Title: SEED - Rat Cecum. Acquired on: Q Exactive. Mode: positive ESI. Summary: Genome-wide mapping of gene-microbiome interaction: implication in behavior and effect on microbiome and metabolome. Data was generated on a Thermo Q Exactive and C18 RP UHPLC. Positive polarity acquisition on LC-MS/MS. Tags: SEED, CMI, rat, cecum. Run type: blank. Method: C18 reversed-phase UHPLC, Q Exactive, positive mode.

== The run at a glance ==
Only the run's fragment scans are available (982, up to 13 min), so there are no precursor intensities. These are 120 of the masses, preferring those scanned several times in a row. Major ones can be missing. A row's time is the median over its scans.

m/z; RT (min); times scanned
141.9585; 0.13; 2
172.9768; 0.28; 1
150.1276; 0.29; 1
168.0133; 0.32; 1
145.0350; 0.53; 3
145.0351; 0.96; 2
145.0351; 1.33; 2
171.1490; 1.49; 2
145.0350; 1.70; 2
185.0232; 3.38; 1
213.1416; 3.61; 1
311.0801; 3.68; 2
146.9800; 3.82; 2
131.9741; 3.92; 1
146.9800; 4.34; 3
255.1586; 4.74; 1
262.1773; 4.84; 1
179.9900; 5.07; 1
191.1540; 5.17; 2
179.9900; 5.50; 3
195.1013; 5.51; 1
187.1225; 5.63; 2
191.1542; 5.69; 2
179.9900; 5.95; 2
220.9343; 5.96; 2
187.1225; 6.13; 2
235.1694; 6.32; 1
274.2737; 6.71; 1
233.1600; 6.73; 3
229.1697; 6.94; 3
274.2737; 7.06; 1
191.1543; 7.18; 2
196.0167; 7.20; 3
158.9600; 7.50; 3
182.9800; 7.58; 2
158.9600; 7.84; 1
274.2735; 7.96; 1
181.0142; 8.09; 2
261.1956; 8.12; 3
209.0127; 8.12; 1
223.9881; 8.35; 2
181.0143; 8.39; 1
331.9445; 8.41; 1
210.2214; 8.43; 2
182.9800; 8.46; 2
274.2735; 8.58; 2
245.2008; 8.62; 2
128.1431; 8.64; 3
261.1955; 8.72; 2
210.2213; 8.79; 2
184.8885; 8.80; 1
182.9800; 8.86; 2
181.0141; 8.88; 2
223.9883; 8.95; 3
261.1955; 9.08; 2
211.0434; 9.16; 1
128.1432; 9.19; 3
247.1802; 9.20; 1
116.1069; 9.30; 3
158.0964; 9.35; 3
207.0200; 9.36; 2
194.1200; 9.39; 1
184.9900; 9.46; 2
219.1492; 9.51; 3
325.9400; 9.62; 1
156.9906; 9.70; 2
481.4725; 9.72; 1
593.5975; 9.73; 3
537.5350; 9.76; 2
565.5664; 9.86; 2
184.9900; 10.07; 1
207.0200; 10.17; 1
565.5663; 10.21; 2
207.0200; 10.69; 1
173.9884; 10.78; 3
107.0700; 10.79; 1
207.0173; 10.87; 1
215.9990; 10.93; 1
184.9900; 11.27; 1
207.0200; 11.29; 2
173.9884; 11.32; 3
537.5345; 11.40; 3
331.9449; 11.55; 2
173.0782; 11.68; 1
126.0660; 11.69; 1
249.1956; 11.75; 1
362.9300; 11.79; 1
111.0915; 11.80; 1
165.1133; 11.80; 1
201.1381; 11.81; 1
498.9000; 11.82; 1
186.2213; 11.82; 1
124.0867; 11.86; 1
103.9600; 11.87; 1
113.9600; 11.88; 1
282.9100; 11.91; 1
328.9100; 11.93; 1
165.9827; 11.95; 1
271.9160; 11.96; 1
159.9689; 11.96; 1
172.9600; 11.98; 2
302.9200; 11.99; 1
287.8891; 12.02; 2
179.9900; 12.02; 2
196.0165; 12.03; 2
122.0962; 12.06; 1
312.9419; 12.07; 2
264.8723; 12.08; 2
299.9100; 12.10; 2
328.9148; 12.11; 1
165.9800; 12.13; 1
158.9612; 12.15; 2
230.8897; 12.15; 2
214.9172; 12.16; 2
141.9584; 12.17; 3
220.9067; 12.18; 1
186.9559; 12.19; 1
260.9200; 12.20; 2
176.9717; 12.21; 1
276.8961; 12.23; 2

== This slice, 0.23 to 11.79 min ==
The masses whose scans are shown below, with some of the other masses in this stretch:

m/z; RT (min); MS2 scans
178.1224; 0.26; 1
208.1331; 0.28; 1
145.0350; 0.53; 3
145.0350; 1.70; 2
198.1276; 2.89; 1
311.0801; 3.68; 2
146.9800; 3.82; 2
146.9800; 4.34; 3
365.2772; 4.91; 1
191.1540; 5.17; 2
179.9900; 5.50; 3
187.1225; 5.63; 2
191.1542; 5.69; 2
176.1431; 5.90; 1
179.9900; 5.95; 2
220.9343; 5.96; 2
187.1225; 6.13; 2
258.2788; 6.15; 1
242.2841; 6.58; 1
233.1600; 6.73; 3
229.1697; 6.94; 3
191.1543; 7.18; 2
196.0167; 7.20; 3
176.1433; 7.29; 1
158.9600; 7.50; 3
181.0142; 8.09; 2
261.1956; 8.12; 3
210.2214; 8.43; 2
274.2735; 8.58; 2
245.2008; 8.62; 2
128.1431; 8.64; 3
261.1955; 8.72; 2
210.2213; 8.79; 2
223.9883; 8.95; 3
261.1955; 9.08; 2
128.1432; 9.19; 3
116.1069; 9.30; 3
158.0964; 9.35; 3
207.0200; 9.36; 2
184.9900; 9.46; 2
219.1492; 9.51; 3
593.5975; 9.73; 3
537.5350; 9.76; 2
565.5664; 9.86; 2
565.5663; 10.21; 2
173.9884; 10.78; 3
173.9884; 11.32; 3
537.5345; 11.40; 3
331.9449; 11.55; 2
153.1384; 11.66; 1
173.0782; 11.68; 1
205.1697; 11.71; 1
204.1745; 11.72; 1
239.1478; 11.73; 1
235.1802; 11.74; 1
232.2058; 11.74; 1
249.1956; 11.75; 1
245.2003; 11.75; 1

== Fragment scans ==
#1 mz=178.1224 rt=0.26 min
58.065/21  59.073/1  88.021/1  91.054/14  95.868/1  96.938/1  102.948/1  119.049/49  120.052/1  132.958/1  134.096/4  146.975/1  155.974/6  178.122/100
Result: Ion formula C11H16NO+; adduct and structure open. Confidence 1.00.
Candidates for C11H16NO [M]+, with the chance of each:
0.24 (3-formylphenyl)methyl-trimethylazanium, C[N+](C)(C)Cc1cccc(C=O)c1
0.24 (2-formylphenyl)methyl-trimethylazanium, C[N+](C)(C)Cc1ccccc1C=O
0.16 trimethyl(phenacyl)azanium, C[N+](C)(C)CC(=O)c1ccccc1
0.04 (4-formylphenyl)methyl-trimethylazanium, C[N+](C)(C)Cc1ccc(C=O)cc1
0.32 something else

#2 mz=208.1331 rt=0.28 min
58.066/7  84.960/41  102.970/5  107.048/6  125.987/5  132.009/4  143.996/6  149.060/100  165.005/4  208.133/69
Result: Ion formula C12H18NO2+; adduct and structure open. Confidence 1.00.

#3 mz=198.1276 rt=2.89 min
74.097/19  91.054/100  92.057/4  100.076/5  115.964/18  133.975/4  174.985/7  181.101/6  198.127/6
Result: Ion formula C14H16N+; adduct and structure open. Confidence 1.00. Likely class: Benzene and substituted derivatives.

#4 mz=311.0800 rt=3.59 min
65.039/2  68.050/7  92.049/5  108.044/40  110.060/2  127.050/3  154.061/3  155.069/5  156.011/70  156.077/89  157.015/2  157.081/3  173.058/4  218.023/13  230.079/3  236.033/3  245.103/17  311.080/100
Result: C12H14N4O4S, seen as [M+H]+. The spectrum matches Sulfadimethoxine, COc1cc(NS(=O)(=O)c2ccc(N)cc2)nc(OC)n1 (MSI level 2). Could also be Sulfadoxine (COc1ncnc(NS(=O)(=O)c2ccc(N)cc2)c1OC). Class: Benzene and substituted derivatives.

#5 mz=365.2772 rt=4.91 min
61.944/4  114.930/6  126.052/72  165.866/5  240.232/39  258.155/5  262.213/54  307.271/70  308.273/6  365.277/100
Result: [M+Na]+ of C19H38N2O3: Lauramidopropyl betaine, CCCCCCCCCCCC(=O)NCCC[N+](C)(C)CC(=O)[O-], or an isomer much like it. Confidence 0.94. Likely class: Carboxylic acids and derivatives.

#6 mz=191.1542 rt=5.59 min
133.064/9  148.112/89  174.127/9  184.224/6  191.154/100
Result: C12H19N2+; most likely C12H18N2 as [M+H]+. No structure assigned. Confidence 0.93.

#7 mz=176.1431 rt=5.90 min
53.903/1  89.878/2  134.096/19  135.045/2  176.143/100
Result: Ion formula C12H18N+; adduct and structure open. Confidence 0.99.

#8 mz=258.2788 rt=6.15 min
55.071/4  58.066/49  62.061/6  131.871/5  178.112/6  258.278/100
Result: Ion formula C16H36NO+; adduct and structure open. Confidence 0.99.

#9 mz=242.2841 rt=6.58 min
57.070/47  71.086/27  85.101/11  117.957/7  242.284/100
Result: Ion formula C16H36N+; adduct and structure open. Confidence 1.00. Likely class: Organonitrogen compounds.

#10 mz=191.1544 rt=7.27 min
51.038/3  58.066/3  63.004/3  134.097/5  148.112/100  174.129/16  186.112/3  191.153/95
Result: C12H19N2+; most likely C12H18N2 as [M+H]+. No structure assigned. Confidence 0.90.

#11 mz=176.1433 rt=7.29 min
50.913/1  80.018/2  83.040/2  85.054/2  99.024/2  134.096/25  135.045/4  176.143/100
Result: Ion formula C12H18N+; adduct and structure open. Confidence 0.93.

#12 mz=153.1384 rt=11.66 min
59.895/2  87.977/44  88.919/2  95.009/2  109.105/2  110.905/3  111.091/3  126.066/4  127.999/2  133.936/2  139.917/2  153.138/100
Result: Ion formula probably C9H17N2+. This scan alone may not settle the call.

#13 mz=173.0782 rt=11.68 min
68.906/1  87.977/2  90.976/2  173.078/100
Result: Reads as inorganic or metal-containing ion. This scan alone may not settle the call. Confidence 0.78.

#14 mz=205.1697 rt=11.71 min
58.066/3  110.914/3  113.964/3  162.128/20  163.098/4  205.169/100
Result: C13H21N2+; most likely C13H20N2 as [M+H]+. No structure assigned. Confidence 0.90.

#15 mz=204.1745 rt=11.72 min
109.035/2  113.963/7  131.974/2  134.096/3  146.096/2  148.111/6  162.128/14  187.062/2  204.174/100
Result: Precursor loses C3H6 to 162.128, C4H8 to 148.111. Ion formula probably C14H22N+. Confidence 0.85.

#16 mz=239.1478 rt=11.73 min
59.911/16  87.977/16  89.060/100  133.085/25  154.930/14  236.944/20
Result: Ranked ion formulas (unconfirmed): C10H23O6+ 0.14.

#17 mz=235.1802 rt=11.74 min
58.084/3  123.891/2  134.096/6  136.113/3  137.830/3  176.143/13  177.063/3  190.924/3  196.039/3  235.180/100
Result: Ion formula C14H23N2O+; adduct and structure open. This scan alone may not settle the call. Confidence 0.97.
Candidates for C14H22N2O [M+H]+, with the chance of each:
0.07 CC(=O)NCCCCNCCc1ccccc1
0.05 CC(=O)NCCCCCNCc1ccccc1
0.03 CC(CC(N)=O)NC(C)(C)Cc1ccccc1 (in silico)
0.85 something else

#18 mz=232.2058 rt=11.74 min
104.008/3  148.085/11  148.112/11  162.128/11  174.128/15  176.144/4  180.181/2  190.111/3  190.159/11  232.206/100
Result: Precursor loses C3H6 to 190.159, C4H8 to 176.144. C16H26N+; most likely C16H25N as [M+H]+. No structure assigned. Confidence 0.85.

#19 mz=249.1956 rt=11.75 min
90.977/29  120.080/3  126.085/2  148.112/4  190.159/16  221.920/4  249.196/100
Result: Ion formula probably C15H25N2O+. This scan alone may not settle the call.

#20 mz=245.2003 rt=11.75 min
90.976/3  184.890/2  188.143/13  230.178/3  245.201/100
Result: Ion formula probably C16H25N2+. Confidence 0.50.
Candidates for C16H24N2 [M+H]+, with the chance of each:
0.26 Xylometazoline, Cc1cc(C(C)(C)C)cc(C)c1CC1=NCCN1
0.74 something else

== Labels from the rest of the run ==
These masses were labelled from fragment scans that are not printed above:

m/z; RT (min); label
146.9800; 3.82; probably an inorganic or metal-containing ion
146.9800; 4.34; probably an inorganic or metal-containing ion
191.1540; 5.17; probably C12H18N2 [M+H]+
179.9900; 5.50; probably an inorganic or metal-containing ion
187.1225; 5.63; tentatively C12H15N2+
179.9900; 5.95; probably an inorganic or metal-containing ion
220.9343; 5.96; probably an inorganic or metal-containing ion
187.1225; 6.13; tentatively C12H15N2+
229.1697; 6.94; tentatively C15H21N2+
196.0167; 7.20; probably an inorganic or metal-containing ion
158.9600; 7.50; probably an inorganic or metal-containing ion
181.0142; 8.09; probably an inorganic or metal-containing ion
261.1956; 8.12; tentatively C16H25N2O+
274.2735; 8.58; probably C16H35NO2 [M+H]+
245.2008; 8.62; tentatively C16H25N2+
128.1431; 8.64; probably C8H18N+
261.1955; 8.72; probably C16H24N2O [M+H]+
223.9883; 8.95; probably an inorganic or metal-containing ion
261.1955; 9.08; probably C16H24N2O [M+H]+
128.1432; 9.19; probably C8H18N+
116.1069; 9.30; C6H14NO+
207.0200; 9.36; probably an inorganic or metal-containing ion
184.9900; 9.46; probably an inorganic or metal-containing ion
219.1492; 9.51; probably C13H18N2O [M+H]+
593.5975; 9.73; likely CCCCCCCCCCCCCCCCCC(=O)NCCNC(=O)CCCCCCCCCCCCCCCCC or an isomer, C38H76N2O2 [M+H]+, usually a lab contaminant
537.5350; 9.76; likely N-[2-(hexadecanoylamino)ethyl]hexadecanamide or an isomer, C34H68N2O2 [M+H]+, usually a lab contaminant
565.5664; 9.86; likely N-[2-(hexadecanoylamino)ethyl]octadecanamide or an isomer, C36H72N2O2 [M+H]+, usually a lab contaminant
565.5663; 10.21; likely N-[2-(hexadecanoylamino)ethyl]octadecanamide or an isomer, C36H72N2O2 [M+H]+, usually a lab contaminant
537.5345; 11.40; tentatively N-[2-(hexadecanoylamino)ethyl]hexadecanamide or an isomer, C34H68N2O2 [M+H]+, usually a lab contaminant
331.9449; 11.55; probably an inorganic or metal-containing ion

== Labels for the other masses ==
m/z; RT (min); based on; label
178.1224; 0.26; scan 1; C11H16NO+
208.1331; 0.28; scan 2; C12H18NO2+
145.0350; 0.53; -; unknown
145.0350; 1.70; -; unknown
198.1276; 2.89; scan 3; C14H16N+
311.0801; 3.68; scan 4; putatively Sulfadimethoxine or an isomer, C12H14N4O4S [M+H]+, often an added standard
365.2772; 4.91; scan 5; Lauramidopropyl betaine or an isomer, C19H38N2O3 [M+Na]+, usually a lab contaminant
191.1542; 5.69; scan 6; probably C12H18N2 [M+H]+
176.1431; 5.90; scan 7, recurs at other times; C12H18N+ (perhaps background, or a peak's tail)
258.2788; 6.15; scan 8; C16H36NO+
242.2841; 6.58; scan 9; C16H36N+
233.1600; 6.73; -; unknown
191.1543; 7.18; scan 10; probably C12H18N2 [M+H]+
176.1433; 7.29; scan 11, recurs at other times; C12H18N+ (perhaps background, or a peak's tail)
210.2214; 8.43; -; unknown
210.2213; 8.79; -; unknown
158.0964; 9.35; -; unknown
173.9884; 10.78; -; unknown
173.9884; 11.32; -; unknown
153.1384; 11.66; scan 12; tentatively C9H17N2+
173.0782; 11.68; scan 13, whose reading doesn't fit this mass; unknown
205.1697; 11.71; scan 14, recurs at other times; probably C13H20N2 [M+H]+ (perhaps background, or a peak's tail)
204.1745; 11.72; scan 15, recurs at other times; tentatively C14H22N+ (perhaps background, or a peak's tail)
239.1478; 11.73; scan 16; unknown
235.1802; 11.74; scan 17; probably C14H23N2O+
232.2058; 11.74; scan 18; probably C16H25N [M+H]+
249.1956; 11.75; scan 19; tentatively C15H25N2O+
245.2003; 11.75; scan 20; tentatively C16H25N2+